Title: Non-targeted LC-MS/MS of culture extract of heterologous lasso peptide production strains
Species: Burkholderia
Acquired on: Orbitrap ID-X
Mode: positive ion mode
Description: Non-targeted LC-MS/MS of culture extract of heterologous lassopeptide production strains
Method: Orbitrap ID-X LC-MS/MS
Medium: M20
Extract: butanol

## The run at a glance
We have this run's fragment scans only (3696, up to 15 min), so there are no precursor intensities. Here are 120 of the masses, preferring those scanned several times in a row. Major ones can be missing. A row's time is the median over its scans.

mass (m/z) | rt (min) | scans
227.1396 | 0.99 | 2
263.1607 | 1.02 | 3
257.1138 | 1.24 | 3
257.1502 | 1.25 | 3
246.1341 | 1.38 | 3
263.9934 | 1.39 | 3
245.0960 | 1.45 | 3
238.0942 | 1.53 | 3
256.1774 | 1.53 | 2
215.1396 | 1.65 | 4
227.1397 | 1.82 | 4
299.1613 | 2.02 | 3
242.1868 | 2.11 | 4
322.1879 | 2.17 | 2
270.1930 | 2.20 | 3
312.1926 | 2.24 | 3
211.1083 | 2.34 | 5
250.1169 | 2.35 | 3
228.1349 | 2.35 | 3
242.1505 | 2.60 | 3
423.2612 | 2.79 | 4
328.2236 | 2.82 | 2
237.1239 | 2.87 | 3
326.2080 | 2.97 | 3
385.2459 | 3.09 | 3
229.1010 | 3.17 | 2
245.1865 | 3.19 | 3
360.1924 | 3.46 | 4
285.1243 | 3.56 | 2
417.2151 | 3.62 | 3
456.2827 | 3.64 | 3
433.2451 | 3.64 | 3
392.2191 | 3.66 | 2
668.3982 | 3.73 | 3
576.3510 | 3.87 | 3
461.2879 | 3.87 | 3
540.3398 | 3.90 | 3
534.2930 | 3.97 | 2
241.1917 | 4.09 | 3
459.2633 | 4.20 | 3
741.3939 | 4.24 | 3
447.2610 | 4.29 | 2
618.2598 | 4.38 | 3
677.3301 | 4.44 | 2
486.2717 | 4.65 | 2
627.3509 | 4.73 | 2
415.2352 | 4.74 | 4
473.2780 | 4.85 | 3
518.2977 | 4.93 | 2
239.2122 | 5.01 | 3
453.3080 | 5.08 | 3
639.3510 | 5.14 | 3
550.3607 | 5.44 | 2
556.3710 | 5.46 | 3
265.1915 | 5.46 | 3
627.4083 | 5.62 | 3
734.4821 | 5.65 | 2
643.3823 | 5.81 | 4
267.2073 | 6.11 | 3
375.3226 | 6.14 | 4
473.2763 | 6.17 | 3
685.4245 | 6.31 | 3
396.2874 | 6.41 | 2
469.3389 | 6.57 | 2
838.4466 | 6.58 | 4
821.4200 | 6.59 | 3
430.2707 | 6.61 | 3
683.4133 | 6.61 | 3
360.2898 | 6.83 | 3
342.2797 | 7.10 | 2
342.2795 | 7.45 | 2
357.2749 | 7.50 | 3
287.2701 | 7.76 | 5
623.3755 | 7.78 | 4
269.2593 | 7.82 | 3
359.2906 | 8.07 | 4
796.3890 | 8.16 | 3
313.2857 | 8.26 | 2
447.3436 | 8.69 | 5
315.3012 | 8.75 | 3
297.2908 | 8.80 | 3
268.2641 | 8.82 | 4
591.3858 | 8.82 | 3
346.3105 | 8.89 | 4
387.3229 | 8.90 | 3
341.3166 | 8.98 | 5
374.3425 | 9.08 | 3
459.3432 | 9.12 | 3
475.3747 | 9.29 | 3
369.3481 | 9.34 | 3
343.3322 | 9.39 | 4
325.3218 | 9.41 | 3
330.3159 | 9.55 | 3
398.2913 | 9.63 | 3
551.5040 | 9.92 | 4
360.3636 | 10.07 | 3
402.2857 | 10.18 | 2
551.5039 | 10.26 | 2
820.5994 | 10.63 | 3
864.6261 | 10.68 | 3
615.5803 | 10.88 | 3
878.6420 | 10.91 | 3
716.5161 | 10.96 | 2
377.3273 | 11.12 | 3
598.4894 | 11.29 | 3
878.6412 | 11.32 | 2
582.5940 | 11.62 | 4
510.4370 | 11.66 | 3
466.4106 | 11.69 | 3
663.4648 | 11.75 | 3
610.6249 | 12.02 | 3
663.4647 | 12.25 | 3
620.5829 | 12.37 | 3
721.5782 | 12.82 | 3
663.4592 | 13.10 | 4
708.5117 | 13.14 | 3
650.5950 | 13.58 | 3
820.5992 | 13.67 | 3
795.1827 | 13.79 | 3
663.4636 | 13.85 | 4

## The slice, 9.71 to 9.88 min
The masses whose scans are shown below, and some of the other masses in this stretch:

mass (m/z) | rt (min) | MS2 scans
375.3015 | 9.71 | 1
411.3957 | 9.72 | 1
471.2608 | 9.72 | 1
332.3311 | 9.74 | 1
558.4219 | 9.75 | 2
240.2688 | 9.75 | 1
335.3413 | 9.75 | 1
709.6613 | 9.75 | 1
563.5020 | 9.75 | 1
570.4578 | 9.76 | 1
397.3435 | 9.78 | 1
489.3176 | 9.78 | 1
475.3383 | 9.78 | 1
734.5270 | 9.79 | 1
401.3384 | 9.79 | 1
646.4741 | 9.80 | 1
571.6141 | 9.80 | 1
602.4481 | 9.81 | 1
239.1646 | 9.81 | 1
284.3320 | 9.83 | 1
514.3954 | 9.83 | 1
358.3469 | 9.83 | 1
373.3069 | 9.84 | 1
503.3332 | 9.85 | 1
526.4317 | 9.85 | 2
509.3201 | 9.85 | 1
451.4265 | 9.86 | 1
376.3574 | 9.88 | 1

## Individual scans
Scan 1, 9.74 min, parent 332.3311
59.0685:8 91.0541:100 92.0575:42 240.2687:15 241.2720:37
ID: Tentatively Benzyl-dimethyl-tetradecylammonium, CCCCCCCCCCCCCC[N+](C)(C)Cc1ccccc1 or a related isomer (C23H42N, [M]+). (p = 0.67). Class: Benzene and substituted derivatives.
Peak assignments: m/z 240.2687 C16H34N+ loss of C7H8 | m/z 91.0541 C7H7+

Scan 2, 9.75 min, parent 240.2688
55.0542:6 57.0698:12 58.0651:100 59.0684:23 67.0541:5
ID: Ion formula C16H34N+; adduct and structure open. (p = 1.00).
Peak assignments: m/z 67.0541 C5H7+ | m/z 58.0651 C3H8N+ | m/z 57.0698 C4H9+ | m/z 55.0542 C4H7+

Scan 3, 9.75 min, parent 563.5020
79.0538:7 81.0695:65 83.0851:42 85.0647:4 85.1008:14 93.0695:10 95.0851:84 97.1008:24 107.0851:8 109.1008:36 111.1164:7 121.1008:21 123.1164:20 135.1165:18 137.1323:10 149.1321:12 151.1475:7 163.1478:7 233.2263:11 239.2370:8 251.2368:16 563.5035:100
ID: Ion C36H67O4+, likely [M+H-H2O]+ of C36H68O5; structure open. (p = 0.94). Class: Glycerolipids.
Peak assignments: m/z 563.5035 C36H67O4+ precursor | m/z 251.2368 C17H31O+ | m/z 239.2370 C16H31O+ | m/z 233.2263 C17H29+ | m/z 163.1478 C12H19+ | m/z 151.1475 C11H19+ | m/z 149.1321 C11H17+ | m/z 137.1323 C10H17+ | m/z 135.1165 C10H15+ | m/z 123.1164 C9H15+ | m/z 121.1008 C9H13+ | m/z 111.1164 C8H15+ | m/z 109.1008 C8H13+ | m/z 107.0851 C8H11+ | m/z 97.1008 C7H13+ | m/z 95.0851 C7H11+ | m/z 93.0695 C7H9+ | m/z 85.1008 C6H13+ | m/z 85.0647 C5H9O+ | m/z 83.0851 C6H11+ | m/z 81.0695 C6H9+ | m/z 79.0538 C6H7+

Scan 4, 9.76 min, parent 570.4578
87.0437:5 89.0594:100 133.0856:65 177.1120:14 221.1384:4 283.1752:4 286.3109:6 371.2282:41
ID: Ion C29H64NO9+, likely [M+NH4]+ of C29H60O9; structure open. (p = 0.96). Class: Organooxygen compounds.
Possible structures for C29H60O9 [M+NH4]+ (probability): 0.26 CCCCCCCCCCCC(C)OCCOCCOCCOCCOCCOCCOCCOCCO | 0.14 CCCCCCCCCCCCCOCCOCCOCCOCCOCCOCCOCCOCCO | 0.04 CCCCCCCCCCC(CC)OCCOCCOCCOCCOCCOCCOCCOCCO (in silico) | 0.03 CCCCCCC(CCCCCC)OCCOCCOCCOCCOCCOCCOCCOCCO (in silico) | 0.53 none of these
Peak assignments: m/z 371.2282 C16H35O9+ | m/z 286.3109 C18H40NO+ | m/z 283.1752 C12H27O7+ | m/z 221.1384 C10H21O5+ | m/z 177.1120 C8H17O4+ | m/z 133.0856 C6H13O3+ | m/z 89.0594 C4H9O2+ | m/z 87.0437 C4H7O2+

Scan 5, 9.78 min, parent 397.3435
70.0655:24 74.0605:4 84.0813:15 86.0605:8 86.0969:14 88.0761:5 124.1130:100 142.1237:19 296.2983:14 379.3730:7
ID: Ion formula probably C23H45N2O3+. (p = 0.57).
Peak assignments: m/z 124.1130 C8H14N+ | m/z 88.0761 C4H10NO+ | m/z 86.0969 C5H12N+ | m/z 86.0605 C4H8NO+ | m/z 84.0813 C5H10N+ | m/z 74.0605 C3H8NO+ | m/z 70.0655 C4H8N+

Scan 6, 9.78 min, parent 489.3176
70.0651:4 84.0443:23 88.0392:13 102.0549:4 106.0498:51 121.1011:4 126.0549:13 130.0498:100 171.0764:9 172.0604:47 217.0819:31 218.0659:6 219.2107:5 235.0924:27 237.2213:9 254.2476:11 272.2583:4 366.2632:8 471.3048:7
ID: Ion C24H45N2O8+, likely [M+H]+ of C24H44N2O8; structure open. (p = 1.00). Class: Carboxylic acids and derivatives.
Peak assignments: m/z 471.3048 C24H43N2O7+ loss of H2O | m/z 366.2632 C21H36NO4+ | m/z 272.2583 C16H34NO2+ | m/z 254.2476 C16H32NO+ | m/z 237.2213 C16H29O+ | m/z 235.0924 C8H15N2O6+ | m/z 219.2107 C16H27+ | m/z 218.0659 C8H12NO6+ | m/z 217.0819 C8H13N2O5+ | m/z 172.0604 C7H10NO4+ | m/z 171.0764 C7H11N2O3+ | m/z 130.0498 C5H8NO3+ | m/z 126.0549 C6H8NO2+ | m/z 121.1011 C9H13+ | m/z 106.0498 C3H8NO3+ | m/z 102.0549 C4H8NO2+ | m/z 88.0392 C3H6NO2+ | m/z 84.0443 C4H6NO+ | m/z 70.0651 C4H8N+

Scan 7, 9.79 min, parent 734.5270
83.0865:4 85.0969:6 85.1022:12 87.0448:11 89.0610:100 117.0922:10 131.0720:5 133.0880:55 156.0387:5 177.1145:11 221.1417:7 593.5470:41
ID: Ion formula probably C35H76NO14+. This scan alone may not settle the call.

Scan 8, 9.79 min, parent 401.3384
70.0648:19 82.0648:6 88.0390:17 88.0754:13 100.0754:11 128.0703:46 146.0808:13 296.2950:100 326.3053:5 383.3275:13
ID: Ion C22H45N2O4+, likely [M+H]+ of C22H44N2O4; structure open. (p = 0.99). Class: Carboxylic acids and derivatives.
Peak assignments: m/z 383.3275 C22H43N2O3+ loss of H2O | m/z 326.3053 C20H40NO2+ loss of C2H5NO2 | m/z 296.2950 C19H38NO+ | m/z 146.0808 C6H12NO3+ | m/z 128.0703 C6H10NO2+ | m/z 100.0754 C5H10NO+ | m/z 88.0754 C4H10NO+ | m/z 88.0390 C3H6NO2+ | m/z 82.0648 C5H8N+ | m/z 70.0648 C4H8N+

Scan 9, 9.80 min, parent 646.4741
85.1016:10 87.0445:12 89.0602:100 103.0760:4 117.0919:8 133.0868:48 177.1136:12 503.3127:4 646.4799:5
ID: Ion C31H68NO12+, likely [M+NH4]+ of C31H64O12; structure open. (p = 0.97). Class: Organooxygen compounds.
Possible structures for C31H64O12 [M+NH4]+ (probability): 0.45 CCCCCCCCCOCCOCCOCCOCCOCCOCCOCCOCCOCCOCCOCCO | 0.55 none of these
Peak assignments: m/z 646.4799 C31H68NO12+ precursor | m/z 133.0868 C6H13O3+ | m/z 117.0919 C6H13O2+ | m/z 103.0760 C5H11O2+ | m/z 89.0602 C4H9O2+ | m/z 87.0445 C4H7O2+ | m/z 85.1016 C6H13+

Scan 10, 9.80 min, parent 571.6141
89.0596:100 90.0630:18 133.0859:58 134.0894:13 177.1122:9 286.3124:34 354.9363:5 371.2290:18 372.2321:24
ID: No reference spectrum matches. No formula scored well. Low-mass fragments fit 133.0859 C6H13O3+, 89.0596 C4H9O2+. Often a marker: 133.0859 (polyethylene glycol unit), 89.0596 (polyethylene glycol unit); isomers are possible.

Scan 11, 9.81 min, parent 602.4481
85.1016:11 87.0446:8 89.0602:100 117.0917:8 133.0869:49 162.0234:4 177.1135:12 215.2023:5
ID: Ion C29H64NO11+, likely [M+NH4]+ of C29H60O11; structure open. (p = 0.92). Class: Organooxygen compounds. This scan alone may not settle the call.
Possible structures for C29H60O11 [M+NH4]+ (probability): 0.17 CCCCCCCCCOCCOCCOCCOCCOCCOCCOCCOCCOCCOCCO | 0.03 CCCCCCCC(C)OCCOCCOCCOCCOCCOCCOCCOCCOCCOCCO (in silico) | 0.80 none of these
Peak assignments: m/z 133.0869 C6H13O3+ | m/z 117.0917 C6H13O2+ | m/z 89.0602 C4H9O2+ | m/z 87.0446 C4H7O2+ | m/z 85.1016 C6H13+

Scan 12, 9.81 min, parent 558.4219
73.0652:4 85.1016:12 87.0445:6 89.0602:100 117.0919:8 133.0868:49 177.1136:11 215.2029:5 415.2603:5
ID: [M+NH4]+ of C27H56O10; best candidate, uncertain: CCCCCCCCCOCCOCCOCCOCCOCCOCCOCCOCCOCCO. (p = 0.70). Class: Organooxygen compounds.
Possible structures for C27H56O10 [M+NH4]+ (probability): 0.70 CCCCCCCCCOCCOCCOCCOCCOCCOCCOCCOCCOCCO | 0.30 none of these
Peak assignments: m/z 133.0868 C6H13O3+ | m/z 117.0919 C6H13O2+ | m/z 89.0602 C4H9O2+ | m/z 87.0445 C4H7O2+ | m/z 85.1016 C6H13+ | m/z 73.0652 C4H9O+

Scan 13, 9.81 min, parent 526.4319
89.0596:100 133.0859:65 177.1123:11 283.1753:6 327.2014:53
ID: Ion C27H60NO8+, likely [M+NH4]+ of C27H56O8; structure open. (p = 0.99). Class: Organooxygen compounds.
Possible structures for C27H56O8 [M+NH4]+ (probability): 0.19 CCCCCCCCCCCCCOCCOCCOCCOCCOCCOCCOCCO | 0.10 CCCCCCCCCCCC(C)OCCOCCOCCOCCOCCOCCOCCO (in silico) | 0.71 none of these
Peak assignments: m/z 327.2014 C14H31O8+ | m/z 283.1753 C12H27O7+

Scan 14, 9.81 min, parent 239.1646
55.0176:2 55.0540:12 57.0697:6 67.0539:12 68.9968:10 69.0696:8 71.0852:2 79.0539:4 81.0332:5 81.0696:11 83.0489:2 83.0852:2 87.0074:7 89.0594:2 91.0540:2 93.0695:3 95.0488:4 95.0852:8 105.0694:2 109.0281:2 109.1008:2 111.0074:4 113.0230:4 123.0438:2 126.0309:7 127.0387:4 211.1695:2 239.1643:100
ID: Ion formula C14H23O3+; adduct and structure open. (p = 1.00). Class: Pyrans.
Peak assignments: m/z 239.1643 C14H23O3+ precursor | m/z 211.1695 C13H23O2+ loss of CO | m/z 127.0387 C6H7O3+ | m/z 126.0309 C6H6O3+• | m/z 123.0438 C7H7O2+ | m/z 113.0230 C5H5O3+ | m/z 111.0074 C5H3O3+ | m/z 109.1008 C8H13+ | m/z 109.0281 C6H5O2+ | m/z 105.0694 C8H9+ | m/z 95.0852 C7H11+ | m/z 95.0488 C6H7O+ | m/z 93.0695 C7H9+ | m/z 91.0540 C7H7+ | m/z 87.0074 C3H3O3+ | m/z 83.0852 C6H11+ | m/z 83.0489 C5H7O+ | m/z 81.0696 C6H9+ | m/z 81.0332 C5H5O+ | m/z 79.0539 C6H7+ | m/z 71.0852 C5H11+ | m/z 69.0696 C5H9+ | m/z 68.9968 C3HO2+ | m/z 67.0539 C5H7+ | m/z 57.0697 C4H9+ | m/z 55.0540 C4H7+ | m/z 55.0176 C3H3O+

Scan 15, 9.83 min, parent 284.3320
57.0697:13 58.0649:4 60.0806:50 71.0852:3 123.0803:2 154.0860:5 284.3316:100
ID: Ion C19H42N+, likely [M]+ of C19H42N; structure open. (p = 0.97). Class: Organonitrogen compounds.
Possible structures for C19H42N [M]+ (probability): 0.17 cetrimonium, CCCCCCCCCCCCCCCC[N+](C)(C)C | 0.83 none of these
Peak assignments: m/z 284.3316 C19H42N+ precursor | m/z 71.0852 C5H11+ | m/z 60.0806 C3H10N+ | m/z 58.0649 C3H8N+ | m/z 57.0697 C4H9+

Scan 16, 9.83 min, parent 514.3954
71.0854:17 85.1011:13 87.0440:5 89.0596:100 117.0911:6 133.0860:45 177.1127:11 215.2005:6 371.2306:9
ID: [M+NH4]+ of C25H52O9; best candidate, uncertain: CCCCCCCCCOCCOCCOCCOCCOCCOCCOCCOCCO. (p = 0.64). Class: Organooxygen compounds.
Possible structures for C25H52O9 [M+NH4]+ (probability): 0.64 CCCCCCCCCOCCOCCOCCOCCOCCOCCOCCOCCO | 0.36 none of these
Peak assignments: m/z 215.2005 C13H27O2+ | m/z 177.1127 C8H17O4+ | m/z 133.0860 C6H13O3+ | m/z 117.0911 C6H13O2+ | m/z 89.0596 C4H9O2+ | m/z 87.0440 C4H7O2+ | m/z 85.1011 C6H13+ | m/z 71.0854 C5H11+

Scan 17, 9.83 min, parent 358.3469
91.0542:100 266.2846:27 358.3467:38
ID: Tentatively benzyl-[(E)-hexadec-9-enyl]-dimethylazanium, CCCCCCC=CCCCCCCCC[N+](C)(C)Cc1ccccc1 or a related isomer (C25H44N, [M]+). (p = 0.57).
Peak assignments: m/z 358.3467 C25H44N+ precursor | m/z 266.2846 C18H36N+ loss of C7H8 | m/z 91.0542 C7H7+

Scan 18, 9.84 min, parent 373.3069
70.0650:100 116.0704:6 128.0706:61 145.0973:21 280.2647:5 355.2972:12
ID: Ion C20H41N2O4+, likely [M+H]+ of C20H40N2O4; structure open. (p = 0.95). Class: Carboxylic acids and derivatives.
Peak assignments: m/z 355.2972 C20H39N2O3+ loss of H2O | m/z 280.2647 C18H34NO+ loss of C2H7NO3 | m/z 145.0973 C6H13N2O2+ | m/z 128.0706 C6H10NO2+ | m/z 116.0704 C5H10NO2+ | m/z 70.0650 C4H8N+

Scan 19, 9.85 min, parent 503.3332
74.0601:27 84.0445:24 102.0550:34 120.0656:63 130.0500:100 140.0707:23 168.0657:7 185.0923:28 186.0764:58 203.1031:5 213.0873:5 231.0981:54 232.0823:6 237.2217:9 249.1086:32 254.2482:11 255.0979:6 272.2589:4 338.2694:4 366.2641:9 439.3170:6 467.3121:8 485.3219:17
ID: Ion C25H47N2O8+, likely [M+H]+ of C25H46N2O8; structure open. (p = 0.99). Class: Carboxylic acids and derivatives.
Peak assignments: m/z 485.3219 C25H45N2O7+ loss of H2O | m/z 467.3121 C25H43N2O6+ loss of 2 H2O | m/z 439.3170 C24H43N2O5+ loss of CH2O2 + H2O | m/z 366.2641 C21H36NO4+ | m/z 338.2694 C20H36NO3+ | m/z 272.2589 C16H34NO2+ | m/z 255.0979 C11H15N2O5+ | m/z 254.2482 C16H32NO+ | m/z 249.1086 C9H17N2O6+ | m/z 237.2217 C16H29O+ | m/z 232.0823 C9H14NO6+ | m/z 231.0981 C9H15N2O5+ | m/z 213.0873 C9H13N2O4+ | m/z 203.1031 C8H15N2O4+ | m/z 186.0764 C8H12NO4+ | m/z 185.0923 C8H13N2O3+ | m/z 168.0657 C8H10NO3+ | m/z 140.0707 C7H10NO2+ | m/z 130.0500 C5H8NO3+ | m/z 120.0656 C4H10NO3+ | m/z 102.0550 C4H8NO2+ | m/z 84.0445 C4H6NO+ | m/z 74.0601 C3H8NO+

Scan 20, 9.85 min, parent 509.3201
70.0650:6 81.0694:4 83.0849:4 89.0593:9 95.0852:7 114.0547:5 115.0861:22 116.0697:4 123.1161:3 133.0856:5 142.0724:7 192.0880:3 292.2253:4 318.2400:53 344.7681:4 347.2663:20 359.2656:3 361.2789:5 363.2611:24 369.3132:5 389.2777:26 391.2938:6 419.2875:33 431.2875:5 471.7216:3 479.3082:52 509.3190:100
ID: Ion formula probably C25H46N2NaO7+. This ion alone may not settle the call. (p = 0.75).
Peak assignments: m/z 509.3190 C25H46N2NaO7+ precursor | m/z 479.3082 C24H44N2NaO6+ loss of CH2O | m/z 431.2875 C23H40N2NaO4+ loss of C2H6O3 | m/z 419.2875 C22H40N2NaO4+ loss of C3H6O3 | m/z 389.2777 C21H38N2NaO3+ | m/z 369.3132 C24H42NaO+ | m/z 363.2611 C19H36N2NaO3+ | m/z 359.2656 C20H36N2NaO2+ | m/z 347.2663 C19H36N2NaO2+ | m/z 318.2400 C18H33NNaO2+ | m/z 292.2253 C16H31NNaO2+ | m/z 123.1161 C9H15+ | m/z 116.0697 C5H10NO2+ | m/z 115.0861 C5H11N2O+ | m/z 114.0547 C5H8NO2+ | m/z 95.0852 C7H11+ | m/z 83.0849 C6H11+ | m/z 81.0694 C6H9+ | m/z 70.0650 C4H8N+

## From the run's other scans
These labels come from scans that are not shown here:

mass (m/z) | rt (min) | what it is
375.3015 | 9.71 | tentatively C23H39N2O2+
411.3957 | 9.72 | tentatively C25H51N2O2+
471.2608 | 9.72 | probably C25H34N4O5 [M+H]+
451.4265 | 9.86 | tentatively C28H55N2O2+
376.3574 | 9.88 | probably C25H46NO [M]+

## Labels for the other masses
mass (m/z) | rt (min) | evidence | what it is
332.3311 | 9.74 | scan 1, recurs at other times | tentatively Benzyl-dimethyl-tetradecylammonium or an isomer, C23H42N [M]+, usually a lab contaminant (perhaps background, or a peak's tail)
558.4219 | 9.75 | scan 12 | tentatively CCCCCCCCCOCCOCCOCCOCCOCCOCCOCCOCCOCCO, C27H56O10 [M+NH4]+, usually a lab contaminant
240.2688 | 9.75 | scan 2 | C16H34N+
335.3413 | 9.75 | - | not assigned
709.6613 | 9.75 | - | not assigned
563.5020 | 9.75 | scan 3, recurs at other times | probably C36H68O5 [M+H-H2O]+ (perhaps background, or a peak's tail)
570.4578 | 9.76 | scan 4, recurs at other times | probably C29H60O9 [M+NH4]+ (perhaps background, or a peak's tail)
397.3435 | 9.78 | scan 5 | tentatively C23H45N2O3+
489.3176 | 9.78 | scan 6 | probably C24H44N2O8 [M+H]+
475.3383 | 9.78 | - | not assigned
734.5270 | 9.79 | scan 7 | tentatively C35H76NO14+
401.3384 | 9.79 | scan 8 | probably C22H44N2O4 [M+H]+
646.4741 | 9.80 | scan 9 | probably C31H64O12 [M+NH4]+
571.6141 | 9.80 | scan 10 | not assigned
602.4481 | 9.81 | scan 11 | probably C29H60O11 [M+NH4]+
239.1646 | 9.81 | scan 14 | C14H23O3+
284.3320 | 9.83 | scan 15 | probably C19H42N [M]+
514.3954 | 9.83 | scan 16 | tentatively CCCCCCCCCOCCOCCOCCOCCOCCOCCOCCOCCO, C25H52O9 [M+NH4]+, usually a lab contaminant
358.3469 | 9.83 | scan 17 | tentatively benzyl-[(E)-hexadec-9-enyl]-dimethylazanium or an isomer, C25H44N [M]+, usually a lab contaminant
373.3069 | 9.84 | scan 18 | probably C20H40N2O4 [M+H]+
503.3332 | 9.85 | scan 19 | probably C25H46N2O8 [M+H]+
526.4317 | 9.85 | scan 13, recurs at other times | probably C27H56O8 [M+NH4]+ (perhaps background, or a peak's tail)
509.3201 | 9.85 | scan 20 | tentatively C25H46N2NaO7+